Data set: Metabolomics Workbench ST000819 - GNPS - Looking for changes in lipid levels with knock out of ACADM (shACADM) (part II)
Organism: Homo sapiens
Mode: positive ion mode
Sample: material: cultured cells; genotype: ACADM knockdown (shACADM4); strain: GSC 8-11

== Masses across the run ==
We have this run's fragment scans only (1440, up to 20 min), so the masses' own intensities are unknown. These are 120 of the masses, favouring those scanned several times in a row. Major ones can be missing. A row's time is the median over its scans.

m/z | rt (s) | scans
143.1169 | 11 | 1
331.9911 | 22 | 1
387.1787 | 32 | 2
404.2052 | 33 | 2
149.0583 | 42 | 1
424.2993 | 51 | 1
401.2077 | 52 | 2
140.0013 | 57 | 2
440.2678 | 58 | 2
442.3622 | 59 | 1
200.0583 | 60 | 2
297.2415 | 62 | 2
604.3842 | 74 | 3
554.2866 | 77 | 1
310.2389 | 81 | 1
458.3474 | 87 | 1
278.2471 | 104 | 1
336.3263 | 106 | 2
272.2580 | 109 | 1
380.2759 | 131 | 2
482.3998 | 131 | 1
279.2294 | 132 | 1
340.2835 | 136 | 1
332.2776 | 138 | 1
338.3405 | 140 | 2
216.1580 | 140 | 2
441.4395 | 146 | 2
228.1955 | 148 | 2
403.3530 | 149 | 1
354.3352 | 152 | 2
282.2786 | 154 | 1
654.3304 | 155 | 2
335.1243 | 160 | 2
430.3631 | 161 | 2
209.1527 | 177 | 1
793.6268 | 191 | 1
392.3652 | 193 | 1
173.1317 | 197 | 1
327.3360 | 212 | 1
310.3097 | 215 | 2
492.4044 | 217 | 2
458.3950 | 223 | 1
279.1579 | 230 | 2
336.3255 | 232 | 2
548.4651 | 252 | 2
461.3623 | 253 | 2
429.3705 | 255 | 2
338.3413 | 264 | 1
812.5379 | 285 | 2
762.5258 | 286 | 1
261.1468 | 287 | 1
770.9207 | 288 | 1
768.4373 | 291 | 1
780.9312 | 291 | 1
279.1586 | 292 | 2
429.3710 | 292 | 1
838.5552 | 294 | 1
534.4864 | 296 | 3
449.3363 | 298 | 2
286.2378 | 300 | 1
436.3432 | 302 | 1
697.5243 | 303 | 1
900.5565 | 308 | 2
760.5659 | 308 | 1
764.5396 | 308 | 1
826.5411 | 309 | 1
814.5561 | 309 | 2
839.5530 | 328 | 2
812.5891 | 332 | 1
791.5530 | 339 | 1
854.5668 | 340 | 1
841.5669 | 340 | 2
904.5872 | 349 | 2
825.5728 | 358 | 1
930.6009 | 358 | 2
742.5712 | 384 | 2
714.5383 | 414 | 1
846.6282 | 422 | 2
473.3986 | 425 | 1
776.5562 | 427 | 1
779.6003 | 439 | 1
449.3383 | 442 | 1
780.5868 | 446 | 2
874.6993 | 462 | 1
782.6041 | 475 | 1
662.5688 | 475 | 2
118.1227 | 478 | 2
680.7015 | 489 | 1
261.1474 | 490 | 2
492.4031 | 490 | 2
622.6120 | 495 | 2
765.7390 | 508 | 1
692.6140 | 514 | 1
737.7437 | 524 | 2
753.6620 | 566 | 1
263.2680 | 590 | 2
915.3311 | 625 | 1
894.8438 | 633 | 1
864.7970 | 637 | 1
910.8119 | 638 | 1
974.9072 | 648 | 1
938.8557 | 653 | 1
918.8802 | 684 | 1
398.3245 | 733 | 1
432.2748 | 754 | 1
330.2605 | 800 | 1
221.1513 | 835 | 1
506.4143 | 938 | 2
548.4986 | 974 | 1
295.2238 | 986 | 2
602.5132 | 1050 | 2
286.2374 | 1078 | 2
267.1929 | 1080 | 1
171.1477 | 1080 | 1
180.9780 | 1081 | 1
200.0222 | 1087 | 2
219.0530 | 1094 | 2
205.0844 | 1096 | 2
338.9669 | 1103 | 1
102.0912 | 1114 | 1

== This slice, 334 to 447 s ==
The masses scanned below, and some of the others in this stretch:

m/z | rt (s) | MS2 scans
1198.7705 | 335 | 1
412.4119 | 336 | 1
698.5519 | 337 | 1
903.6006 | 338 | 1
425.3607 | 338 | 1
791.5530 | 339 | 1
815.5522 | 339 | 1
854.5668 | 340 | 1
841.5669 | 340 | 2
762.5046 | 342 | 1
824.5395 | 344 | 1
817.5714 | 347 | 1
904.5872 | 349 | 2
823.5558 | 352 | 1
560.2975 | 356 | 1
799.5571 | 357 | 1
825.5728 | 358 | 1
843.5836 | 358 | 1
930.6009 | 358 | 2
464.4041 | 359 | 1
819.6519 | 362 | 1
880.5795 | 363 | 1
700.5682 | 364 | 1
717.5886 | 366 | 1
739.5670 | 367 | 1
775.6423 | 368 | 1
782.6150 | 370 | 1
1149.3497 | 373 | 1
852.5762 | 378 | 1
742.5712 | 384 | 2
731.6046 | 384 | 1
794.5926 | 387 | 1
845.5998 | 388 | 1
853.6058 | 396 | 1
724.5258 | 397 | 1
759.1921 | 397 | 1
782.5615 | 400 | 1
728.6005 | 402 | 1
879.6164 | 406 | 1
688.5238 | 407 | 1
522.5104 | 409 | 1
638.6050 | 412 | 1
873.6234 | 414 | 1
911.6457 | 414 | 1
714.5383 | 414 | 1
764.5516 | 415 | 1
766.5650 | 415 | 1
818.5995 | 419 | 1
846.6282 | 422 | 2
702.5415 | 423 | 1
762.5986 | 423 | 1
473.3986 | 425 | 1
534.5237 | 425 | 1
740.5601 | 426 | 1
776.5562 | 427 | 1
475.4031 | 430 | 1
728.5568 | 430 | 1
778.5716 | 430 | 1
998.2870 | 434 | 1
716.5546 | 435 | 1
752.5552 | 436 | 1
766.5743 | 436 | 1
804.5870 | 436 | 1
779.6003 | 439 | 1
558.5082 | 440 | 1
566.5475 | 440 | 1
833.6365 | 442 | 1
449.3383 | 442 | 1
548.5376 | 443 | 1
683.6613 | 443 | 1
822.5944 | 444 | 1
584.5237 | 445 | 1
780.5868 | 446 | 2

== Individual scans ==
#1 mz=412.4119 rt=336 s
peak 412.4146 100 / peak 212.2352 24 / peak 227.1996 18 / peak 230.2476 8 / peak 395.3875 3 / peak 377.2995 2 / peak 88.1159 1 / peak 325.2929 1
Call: C26H54NO2+; most likely C26H53NO2 as [M+H]+. No structure assigned. Class: Fatty Acyls.
Candidates for C26H53NO2 [M+H]+, with the chance of each:
- 14% CCCCCCCCCCCCNCCOC(=O)CCCCCCCCCCC (in silico)
- 86% none of these
Peaks:
- 227.1996 = C14H27O2+ loss of C12H27N
- 230.2476 = C14H32NO+ loss of C12H22O
- 395.3875 = C26H51O2+ loss of NH3
- 412.4146 = C26H54NO2+ precursor

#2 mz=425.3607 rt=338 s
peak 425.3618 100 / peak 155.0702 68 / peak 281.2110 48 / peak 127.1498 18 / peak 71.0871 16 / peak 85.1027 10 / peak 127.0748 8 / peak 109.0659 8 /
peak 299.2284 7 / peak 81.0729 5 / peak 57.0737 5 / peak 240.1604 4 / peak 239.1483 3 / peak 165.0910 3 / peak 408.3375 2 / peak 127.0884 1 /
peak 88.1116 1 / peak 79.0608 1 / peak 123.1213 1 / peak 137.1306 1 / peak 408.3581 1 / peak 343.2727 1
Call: Best ion formula, uncertain: C26H49O4+. This spectrum alone may not be enough to confirm it.
Peaks:
- 127.0748 = C7H11O2+
- 155.0702 = C8H11O3+
- 165.0910 = C10H13O2+
- 281.2110 = C17H29O3+ loss of C9H20O
- 425.3618 = C26H49O4+ precursor

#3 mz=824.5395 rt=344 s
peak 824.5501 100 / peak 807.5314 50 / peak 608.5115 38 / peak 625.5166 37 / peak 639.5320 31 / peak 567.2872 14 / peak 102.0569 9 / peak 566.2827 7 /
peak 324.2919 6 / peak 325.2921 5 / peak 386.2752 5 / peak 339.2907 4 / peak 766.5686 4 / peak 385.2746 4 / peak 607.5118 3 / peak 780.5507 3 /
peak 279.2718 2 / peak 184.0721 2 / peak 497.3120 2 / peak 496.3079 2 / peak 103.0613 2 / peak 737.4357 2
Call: Lipid: PS 39:5 (C45H78NO10P, [M+H]+).
Peaks:
- 339.2907 = C21H39O3+
- 385.2746 = C25H37O3+
- 780.5507 = C44H79NO8P+ loss of CO2
- 824.5501 = C45H79NO10P+ precursor

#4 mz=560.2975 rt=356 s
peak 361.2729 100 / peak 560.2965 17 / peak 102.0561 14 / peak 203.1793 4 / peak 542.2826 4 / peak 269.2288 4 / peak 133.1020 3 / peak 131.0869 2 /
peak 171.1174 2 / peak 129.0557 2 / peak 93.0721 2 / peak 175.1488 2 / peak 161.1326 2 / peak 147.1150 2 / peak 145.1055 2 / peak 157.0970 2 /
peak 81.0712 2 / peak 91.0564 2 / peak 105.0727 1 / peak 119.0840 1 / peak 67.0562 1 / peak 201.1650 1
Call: Tentative formulas, best first: C26H46N3O8S+ 0.08. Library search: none.

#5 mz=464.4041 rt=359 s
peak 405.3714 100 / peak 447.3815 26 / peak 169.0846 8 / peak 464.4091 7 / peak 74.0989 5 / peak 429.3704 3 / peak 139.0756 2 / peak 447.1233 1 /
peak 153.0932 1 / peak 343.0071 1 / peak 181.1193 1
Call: C29H54NO3+; most likely C29H50O3 as [M+NH4]+. No structure assigned.
Peaks:
- 169.0846 = C9H13O3+
- 405.3714 = C27H49O2+ loss of C2H5NO
- 447.3815 = C29H51O3+ loss of NH3
- 464.4091 = C29H54NO3+ precursor

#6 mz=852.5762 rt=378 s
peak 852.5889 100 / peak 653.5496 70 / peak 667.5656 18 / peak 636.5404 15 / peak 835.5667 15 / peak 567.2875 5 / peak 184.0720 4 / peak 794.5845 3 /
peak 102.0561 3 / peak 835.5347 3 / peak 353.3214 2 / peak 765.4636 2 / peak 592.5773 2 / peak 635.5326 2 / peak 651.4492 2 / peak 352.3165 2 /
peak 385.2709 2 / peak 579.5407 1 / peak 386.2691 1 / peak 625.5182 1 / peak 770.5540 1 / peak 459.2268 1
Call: Tentatively the lipid PS 41:5 (C47H82NO10P, [M+H]+).
Peaks:
- 184.0720 = C5H15NO4P+
- 835.5667 = C47H82NO9P+•

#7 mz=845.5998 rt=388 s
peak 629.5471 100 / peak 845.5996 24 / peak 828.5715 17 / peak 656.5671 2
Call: Likely the lipid PS 39:3 (C45H82NO10P, [M+NH4]+).
Peaks:
- 828.5715 = C45H83NO10P+ loss of NH3
- 845.5996 = C45H86N2O10P+ precursor

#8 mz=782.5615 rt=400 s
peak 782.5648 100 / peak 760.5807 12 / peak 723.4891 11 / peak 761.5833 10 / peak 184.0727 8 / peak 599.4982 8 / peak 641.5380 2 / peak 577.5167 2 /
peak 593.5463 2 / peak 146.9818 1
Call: Best ion formula, uncertain: C42H82NNaO8P+. Class: Glycerophospholipids.
Peaks:
- 146.9818 = C2H5NaO4P+
- 599.4982 = C37H68NaO4+ loss of C5H14NO4P
- 723.4891 = C39H73NaO8P+ loss of C3H9N
- 782.5648 = C42H82NNaO8P+ precursor

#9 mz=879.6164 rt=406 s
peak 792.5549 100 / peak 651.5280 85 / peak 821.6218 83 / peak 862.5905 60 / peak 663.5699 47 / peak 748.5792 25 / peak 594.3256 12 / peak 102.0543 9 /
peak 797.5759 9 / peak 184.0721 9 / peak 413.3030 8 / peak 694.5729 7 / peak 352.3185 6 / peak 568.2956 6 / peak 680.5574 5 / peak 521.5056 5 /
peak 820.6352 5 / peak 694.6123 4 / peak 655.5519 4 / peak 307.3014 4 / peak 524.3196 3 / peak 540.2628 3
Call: Neutral losses: NH3 to 862.5905. By mass alone: 102.0543 C4H8NO2+. Formula: undetermined. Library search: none.

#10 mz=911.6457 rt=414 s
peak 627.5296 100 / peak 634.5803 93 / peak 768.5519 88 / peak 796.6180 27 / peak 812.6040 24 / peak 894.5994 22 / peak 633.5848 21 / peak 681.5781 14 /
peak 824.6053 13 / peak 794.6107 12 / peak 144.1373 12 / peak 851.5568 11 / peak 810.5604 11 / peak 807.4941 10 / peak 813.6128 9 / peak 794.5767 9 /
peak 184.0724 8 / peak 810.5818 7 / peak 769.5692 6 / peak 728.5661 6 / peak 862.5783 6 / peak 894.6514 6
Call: Best ion formula, uncertain: C50H92N2O10P+.
Peaks:
- 144.1373 = C8H18NO+
- 184.0724 = C5H15NO4P+
- 627.5296 = C36H71N2O6+
- 768.5519 = C43H79NO8P+ loss of C7H13NO2
- 796.6180 = C46H87NO7P+ loss of C4H5NO3
- 810.5604 = C45H81NO9P+ loss of C5H11NO
- 813.6128 = C45H86N2O8P+ loss of C5H6O2

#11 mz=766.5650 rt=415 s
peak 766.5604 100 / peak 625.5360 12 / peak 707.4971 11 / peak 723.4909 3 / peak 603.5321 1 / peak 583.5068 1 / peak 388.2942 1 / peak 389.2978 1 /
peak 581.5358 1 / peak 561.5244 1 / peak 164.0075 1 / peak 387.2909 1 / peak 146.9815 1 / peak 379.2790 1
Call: Best ion formula, uncertain: C44H79NO7P+. What was isolated is the M+2 isotope of that ion.

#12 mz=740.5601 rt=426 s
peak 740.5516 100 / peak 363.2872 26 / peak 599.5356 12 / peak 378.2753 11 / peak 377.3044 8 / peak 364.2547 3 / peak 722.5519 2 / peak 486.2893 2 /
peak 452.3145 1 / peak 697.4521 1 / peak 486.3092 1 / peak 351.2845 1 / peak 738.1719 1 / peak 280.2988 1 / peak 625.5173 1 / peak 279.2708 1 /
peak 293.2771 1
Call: Formula: undetermined. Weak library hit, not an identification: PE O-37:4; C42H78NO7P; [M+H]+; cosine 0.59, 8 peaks. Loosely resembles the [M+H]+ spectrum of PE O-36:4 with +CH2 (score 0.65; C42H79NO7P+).

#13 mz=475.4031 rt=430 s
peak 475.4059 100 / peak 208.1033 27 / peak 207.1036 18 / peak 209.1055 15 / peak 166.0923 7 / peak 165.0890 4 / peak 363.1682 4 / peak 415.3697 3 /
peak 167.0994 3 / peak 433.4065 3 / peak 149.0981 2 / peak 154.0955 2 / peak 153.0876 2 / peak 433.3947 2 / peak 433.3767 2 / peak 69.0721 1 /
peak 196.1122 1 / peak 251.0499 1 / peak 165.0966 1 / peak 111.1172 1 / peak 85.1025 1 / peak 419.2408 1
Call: Best ion formula, uncertain: C31H53O3+. What was isolated is the M+2 isotope of that ion.

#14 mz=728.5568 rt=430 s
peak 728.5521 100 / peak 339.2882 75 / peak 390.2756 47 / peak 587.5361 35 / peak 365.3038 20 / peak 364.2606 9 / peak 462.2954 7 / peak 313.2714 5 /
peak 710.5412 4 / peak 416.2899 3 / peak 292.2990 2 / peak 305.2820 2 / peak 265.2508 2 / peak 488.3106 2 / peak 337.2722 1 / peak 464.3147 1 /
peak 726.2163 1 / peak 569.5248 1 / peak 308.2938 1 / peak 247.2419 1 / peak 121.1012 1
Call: Tentative: PE O-36:3 (C41H78NO7P, [M+H]+). (ether phosphatidylethanolamine).
Peaks:
- 121.1012 = C9H13+
- 265.2508 = C18H33O+
- 292.2990 = C20H38N+
- 305.2820 = C21H37O+
- 308.2938 = C20H38NO+
- 339.2882 = C21H39O3+
- 390.2756 = C20H41NO4P+
- 462.2954 = C23H45NO6P+
- 587.5361 = C39H71O3+ loss of C2H8NO4P
- 728.5521 = C41H79NO7P+ precursor

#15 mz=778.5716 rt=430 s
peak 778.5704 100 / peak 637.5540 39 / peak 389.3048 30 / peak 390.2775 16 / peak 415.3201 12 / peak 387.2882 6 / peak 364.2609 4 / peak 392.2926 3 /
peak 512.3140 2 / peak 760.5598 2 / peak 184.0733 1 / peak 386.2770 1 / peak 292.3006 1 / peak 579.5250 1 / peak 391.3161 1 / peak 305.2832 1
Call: C45H81NO7P+; most likely C45H80NO7P as [M+H]+. No structure assigned. Class: Glycerophospholipids.
Peaks:
- 387.2882 = C25H39O3+
- 389.3048 = C25H41O3+
- 415.3201 = C27H43O3+
- 512.3140 = C27H47NO6P+
- 637.5540 = C43H73O3+ loss of C2H8NO4P
- 760.5598 = C45H79NO6P+ loss of H2O
- 778.5704 = C45H81NO7P+ precursor

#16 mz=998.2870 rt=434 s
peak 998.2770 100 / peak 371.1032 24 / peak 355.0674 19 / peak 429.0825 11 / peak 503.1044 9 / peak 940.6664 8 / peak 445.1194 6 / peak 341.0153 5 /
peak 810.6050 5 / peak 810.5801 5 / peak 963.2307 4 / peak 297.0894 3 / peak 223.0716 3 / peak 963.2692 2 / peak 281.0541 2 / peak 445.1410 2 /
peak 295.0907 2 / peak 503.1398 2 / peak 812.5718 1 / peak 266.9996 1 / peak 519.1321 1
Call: Likely siloxane background ion.

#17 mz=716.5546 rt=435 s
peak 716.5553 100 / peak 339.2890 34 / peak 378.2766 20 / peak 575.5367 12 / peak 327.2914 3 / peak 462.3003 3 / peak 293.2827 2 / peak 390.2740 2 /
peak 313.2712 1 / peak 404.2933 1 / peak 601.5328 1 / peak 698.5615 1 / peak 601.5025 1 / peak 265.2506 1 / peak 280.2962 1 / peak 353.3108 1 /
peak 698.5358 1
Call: C40H79NO7P+; most likely C40H78NO7P as [M+H]+. No structure assigned. Class: Glycerophospholipids.
Peaks:
- 293.2827 = C20H37O+
- 313.2712 = C19H37O3+
- 339.2890 = C21H39O3+
- 390.2740 = C20H41NO4P+
- 575.5367 = C38H71O3+ loss of C2H8NO4P
- 716.5553 = C40H79NO7P+ precursor

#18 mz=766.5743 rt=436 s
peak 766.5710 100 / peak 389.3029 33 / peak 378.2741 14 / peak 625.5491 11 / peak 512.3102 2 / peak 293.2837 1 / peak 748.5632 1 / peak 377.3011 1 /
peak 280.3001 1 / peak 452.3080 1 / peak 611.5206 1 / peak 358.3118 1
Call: Composition C44H81NO7P+; not identified further. Class: Glycerophospholipids.
Peaks:
- 293.2837 = C20H37O+
- 378.2741 = C19H41NO4P+
- 389.3029 = C25H41O3+
- 512.3102 = C27H47NO6P+
- 748.5632 = C44H79NO6P+ loss of H2O
- 766.5710 = C44H81NO7P+ precursor

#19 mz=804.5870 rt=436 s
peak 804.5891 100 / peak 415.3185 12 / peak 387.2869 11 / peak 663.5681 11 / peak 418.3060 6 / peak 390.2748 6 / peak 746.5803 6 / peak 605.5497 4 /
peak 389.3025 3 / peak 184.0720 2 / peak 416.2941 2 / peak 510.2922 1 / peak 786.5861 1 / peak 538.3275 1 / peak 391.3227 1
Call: Composition C47H83NO7P+; not identified further. Class: Glycerophospholipids.
Peaks:
- 184.0720 = C5H15NO4P+
- 387.2869 = C25H39O3+
- 389.3025 = C25H41O3+
- 390.2748 = C20H41NO4P+
- 415.3185 = C27H43O3+
- 418.3060 = C22H45NO4P+
- 538.3275 = C29H49NO6P+
- 605.5497 = C39H73O4+ loss of C8H10NO3P
- 746.5803 = C45H81NO5P+ loss of C2H2O2
- 804.5891 = C47H83NO7P+ precursor

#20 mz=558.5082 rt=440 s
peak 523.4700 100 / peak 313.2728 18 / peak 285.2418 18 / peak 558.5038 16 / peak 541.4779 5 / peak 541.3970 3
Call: Best ion formula, uncertain: C33H68NO5+.
Peaks:
- 285.2418 = C17H33O3+
- 313.2728 = C19H37O3+
- 523.4700 = C33H63O4+ loss of H2O + NH3
- 558.5038 = C33H68NO5+ precursor

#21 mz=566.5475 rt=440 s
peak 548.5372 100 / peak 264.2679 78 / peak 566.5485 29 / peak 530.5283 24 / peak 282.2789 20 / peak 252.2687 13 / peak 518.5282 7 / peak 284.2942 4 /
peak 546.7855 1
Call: [M+H]+ of Cer 18:1;O2/18:0, C36H71NO3 (rule-based lipid annotation). Double-bond positions are not determined.
Peaks:
- 252.2687 = C17H34N+
- 264.2679 = C18H34N+
- 282.2789 = C18H36NO+
- 518.5282 = C35H68NO+ loss of CH4O2
- 530.5283 = C36H68NO+ loss of 2 H2O
- 548.5372 = C36H70NO2+ loss of H2O
- 566.5485 = C36H72NO3+ precursor

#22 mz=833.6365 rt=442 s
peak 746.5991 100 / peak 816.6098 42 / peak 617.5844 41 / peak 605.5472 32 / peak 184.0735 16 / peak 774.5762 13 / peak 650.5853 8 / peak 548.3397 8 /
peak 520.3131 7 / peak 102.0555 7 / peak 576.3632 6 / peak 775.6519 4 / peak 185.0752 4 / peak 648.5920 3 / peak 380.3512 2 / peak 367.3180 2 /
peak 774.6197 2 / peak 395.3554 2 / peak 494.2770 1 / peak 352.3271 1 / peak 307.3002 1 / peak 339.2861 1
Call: Neutral losses: NH3 to 816.6098. By mass alone: 102.0555 C4H8NO2+. Formula: undetermined. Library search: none.

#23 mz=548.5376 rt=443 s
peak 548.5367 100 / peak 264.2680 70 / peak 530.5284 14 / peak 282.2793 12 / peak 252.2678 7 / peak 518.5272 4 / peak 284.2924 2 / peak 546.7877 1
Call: Comes out with scan 21, and the two masses fit one molecule, C36H71NO3, as [M+H]+ there and [M+H-H2O]+ here. That would make the ion C36H70NO2+.
Peaks:
- 252.2678 = C17H34N+
- 264.2680 = C18H34N+
- 282.2793 = C18H36NO+
- 518.5272 = C35H68NO+ loss of CH2O
- 530.5284 = C36H68NO+ loss of H2O
- 548.5367 = C36H70NO2+ precursor

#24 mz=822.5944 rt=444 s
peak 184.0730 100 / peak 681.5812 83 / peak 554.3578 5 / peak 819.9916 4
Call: Composition C47H85NO8P+; not identified further. Class: Glycerophospholipids.
Peaks:
- 184.0730 = C5H15NO4P+
- 554.3578 = C30H53NO6P+
- 681.5812 = C45H77O4+ loss of C2H8NO4P

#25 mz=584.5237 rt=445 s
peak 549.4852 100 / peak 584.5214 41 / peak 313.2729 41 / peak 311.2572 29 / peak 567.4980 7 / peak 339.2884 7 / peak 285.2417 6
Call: diacylglycerol; DG 16:0_16:1; C35H66O5; [M+NH4]+.
Peaks:
- 285.2417 = C17H33O3+
- 311.2572 = C19H35O3+
- 313.2729 = C19H37O3+
- 339.2884 = C21H39O3+
- 549.4852 = C35H65O4+ loss of H2O + NH3
- 567.4980 = C35H67O5+ loss of NH3
- 584.5214 = C35H70NO5+ precursor

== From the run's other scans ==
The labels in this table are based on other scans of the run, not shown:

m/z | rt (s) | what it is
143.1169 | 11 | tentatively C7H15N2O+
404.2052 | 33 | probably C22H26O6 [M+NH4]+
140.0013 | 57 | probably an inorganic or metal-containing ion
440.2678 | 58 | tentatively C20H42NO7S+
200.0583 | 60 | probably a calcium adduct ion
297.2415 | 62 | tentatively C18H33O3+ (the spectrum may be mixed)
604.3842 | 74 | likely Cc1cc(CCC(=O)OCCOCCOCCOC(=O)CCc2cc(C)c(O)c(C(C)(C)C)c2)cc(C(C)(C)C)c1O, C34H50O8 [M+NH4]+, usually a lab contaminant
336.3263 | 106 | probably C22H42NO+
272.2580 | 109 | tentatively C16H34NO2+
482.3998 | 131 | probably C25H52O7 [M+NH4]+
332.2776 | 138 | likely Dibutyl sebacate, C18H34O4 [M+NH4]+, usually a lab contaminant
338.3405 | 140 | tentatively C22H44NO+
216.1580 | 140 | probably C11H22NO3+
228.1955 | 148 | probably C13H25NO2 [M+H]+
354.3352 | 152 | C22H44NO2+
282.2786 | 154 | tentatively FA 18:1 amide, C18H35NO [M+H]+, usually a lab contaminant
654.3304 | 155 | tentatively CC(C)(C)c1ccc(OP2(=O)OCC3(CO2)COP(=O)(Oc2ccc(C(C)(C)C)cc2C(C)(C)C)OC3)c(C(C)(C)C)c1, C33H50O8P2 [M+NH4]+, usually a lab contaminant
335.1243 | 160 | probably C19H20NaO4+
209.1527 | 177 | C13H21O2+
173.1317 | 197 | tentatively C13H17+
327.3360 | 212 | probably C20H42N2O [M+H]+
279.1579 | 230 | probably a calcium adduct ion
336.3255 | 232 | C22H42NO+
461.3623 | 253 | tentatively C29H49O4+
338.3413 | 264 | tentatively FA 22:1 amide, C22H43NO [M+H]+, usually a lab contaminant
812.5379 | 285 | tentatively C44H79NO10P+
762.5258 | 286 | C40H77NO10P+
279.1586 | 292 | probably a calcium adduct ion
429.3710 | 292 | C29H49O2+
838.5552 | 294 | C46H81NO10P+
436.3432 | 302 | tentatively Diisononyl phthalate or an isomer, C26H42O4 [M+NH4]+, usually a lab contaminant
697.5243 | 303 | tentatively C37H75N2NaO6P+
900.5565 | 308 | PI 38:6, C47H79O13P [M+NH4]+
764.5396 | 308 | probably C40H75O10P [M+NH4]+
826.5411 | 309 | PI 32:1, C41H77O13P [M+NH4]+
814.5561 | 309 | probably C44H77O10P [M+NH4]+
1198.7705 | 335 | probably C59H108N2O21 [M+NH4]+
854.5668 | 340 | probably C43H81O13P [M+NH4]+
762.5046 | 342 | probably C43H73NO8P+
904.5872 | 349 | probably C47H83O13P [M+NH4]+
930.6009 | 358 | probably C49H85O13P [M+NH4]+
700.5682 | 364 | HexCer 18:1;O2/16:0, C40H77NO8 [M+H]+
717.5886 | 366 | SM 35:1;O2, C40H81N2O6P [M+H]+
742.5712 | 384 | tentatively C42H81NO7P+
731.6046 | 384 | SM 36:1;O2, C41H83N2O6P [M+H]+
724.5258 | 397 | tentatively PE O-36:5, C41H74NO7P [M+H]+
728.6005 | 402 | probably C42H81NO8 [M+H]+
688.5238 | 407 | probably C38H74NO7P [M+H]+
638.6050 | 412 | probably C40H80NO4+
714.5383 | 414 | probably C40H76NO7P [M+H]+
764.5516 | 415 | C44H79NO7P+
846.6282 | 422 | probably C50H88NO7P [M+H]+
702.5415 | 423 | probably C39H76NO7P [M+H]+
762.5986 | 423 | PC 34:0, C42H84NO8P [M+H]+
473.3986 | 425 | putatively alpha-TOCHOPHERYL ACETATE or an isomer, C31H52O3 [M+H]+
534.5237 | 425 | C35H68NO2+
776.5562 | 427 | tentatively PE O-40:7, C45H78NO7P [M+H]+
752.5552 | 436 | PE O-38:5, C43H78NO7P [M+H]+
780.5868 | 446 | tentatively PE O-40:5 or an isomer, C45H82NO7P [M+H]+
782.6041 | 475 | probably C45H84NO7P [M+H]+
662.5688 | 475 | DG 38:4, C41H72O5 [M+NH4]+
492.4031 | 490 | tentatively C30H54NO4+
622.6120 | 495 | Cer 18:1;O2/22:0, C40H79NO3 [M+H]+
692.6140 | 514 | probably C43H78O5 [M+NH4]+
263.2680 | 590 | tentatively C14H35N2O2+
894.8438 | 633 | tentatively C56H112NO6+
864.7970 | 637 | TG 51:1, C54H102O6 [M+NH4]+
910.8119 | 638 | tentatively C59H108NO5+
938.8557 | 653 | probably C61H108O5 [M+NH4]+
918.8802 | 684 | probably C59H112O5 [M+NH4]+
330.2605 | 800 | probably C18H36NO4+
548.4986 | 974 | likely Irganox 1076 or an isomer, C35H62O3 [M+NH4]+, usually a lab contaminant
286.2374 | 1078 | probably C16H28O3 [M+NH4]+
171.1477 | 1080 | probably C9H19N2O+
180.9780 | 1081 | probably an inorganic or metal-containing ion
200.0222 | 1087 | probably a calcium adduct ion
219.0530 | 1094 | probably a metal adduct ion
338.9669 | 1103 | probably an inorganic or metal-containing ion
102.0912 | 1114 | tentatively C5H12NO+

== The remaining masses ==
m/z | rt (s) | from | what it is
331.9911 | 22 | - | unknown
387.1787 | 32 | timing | probably [M+H]+ of the molecule that gives 404.2052 (C22H26O6)
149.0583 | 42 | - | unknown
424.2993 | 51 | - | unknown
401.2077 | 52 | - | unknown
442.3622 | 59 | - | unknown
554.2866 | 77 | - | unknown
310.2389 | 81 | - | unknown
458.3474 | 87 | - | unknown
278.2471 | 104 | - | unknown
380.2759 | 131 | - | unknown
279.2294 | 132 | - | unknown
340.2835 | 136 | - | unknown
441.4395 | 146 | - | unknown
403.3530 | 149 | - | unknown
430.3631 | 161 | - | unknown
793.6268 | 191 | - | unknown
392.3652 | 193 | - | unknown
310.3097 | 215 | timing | probably [M+H-NH3]+ of the molecule that gives 327.3360 (C20H42N2O)
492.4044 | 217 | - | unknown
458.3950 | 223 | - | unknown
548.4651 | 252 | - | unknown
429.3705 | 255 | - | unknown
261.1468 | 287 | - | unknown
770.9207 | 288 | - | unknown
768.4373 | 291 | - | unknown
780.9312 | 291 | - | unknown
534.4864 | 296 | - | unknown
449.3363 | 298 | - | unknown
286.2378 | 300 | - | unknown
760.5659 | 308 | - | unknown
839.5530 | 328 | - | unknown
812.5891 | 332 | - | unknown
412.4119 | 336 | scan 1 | probably C26H53NO2 [M+H]+
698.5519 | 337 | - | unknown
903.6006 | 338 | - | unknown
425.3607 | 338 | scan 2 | tentatively C26H49O4+
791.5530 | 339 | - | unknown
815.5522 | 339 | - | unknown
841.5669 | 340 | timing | probably [M+NH4]+ of the molecule that gives 824.5395 (PS 39:5)
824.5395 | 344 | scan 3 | PS 39:5, C45H78NO10P [M+H]+
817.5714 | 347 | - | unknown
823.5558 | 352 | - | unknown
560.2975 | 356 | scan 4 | unknown
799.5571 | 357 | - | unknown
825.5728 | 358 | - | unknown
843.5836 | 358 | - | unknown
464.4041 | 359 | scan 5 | probably C29H50O3 [M+NH4]+
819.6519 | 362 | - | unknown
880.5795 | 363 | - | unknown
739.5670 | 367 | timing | probably [M+Na]+ of the molecule that gives 717.5886 (SM 35:1;O2)
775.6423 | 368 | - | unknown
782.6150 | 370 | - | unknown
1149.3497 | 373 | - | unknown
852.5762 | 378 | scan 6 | tentatively PS 41:5, C47H82NO10P [M+H]+
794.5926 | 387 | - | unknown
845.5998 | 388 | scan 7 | likely PS 39:3, C45H82NO10P [M+NH4]+
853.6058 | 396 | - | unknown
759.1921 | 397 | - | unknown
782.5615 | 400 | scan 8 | tentatively C42H82NNaO8P+
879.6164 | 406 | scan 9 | unknown
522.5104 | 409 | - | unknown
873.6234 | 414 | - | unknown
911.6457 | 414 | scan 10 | tentatively C50H92N2O10P+
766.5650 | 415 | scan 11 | perhaps an isotope peak of C44H79NO7P+
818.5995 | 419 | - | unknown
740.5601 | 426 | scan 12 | unknown
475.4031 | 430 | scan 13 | perhaps an isotope peak of C31H53O3+
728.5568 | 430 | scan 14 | tentatively PE O-36:3 or an isomer, C41H78NO7P [M+H]+
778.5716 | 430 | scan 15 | probably C45H80NO7P [M+H]+
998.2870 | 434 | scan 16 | probably a siloxane background ion
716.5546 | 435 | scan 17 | probably C40H78NO7P [M+H]+
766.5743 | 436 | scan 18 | C44H81NO7P+
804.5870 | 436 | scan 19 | C47H83NO7P+
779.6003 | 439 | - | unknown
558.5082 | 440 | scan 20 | tentatively C33H68NO5+
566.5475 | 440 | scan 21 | Cer 18:1;O2/18:0, C36H71NO3 [M+H]+
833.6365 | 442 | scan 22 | unknown
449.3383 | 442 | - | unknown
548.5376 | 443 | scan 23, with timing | probably [M+H-H2O]+ of the molecule that gives 566.5475 (Cer 18:1;O2/18:0)
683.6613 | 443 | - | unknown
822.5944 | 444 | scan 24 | C47H85NO8P+
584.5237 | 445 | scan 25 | DG 16:0_16:1, C35H66O5 [M+NH4]+
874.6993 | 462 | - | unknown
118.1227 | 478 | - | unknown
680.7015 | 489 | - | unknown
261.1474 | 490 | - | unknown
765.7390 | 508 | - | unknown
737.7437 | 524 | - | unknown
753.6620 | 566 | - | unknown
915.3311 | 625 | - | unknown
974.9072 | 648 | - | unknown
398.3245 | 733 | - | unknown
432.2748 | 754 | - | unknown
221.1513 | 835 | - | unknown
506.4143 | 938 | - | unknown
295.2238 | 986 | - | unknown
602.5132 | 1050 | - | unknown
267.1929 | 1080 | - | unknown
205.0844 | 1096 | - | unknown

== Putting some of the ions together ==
- At 33 s, 2 masses probably come from one molecule, C22H26O6: 404.2052 [M+NH4]+ and 387.1787 [M+H]+.
- At 212 s, 2 masses probably come from one molecule, C20H42N2O: 327.3360 [M+H]+ and 310.3097 [M+H-NH3]+.
- At 344 s, 2 masses probably come from one molecule, PS 39:5 (C45H78NO10P): 824.5395 [M+H]+ and 841.5669 [M+NH4]+.
- At 366 s, 2 masses probably come from one molecule, SM 35:1;O2 (C40H81N2O6P): 717.5886 [M+H]+ and 739.5670 [M+Na]+.
- At 440 s, 2 masses probably come from one molecule, Cer 18:1;O2/18:0 (C36H71NO3): 566.5475 [M+H]+ and 548.5376 [M+H-H2O]+.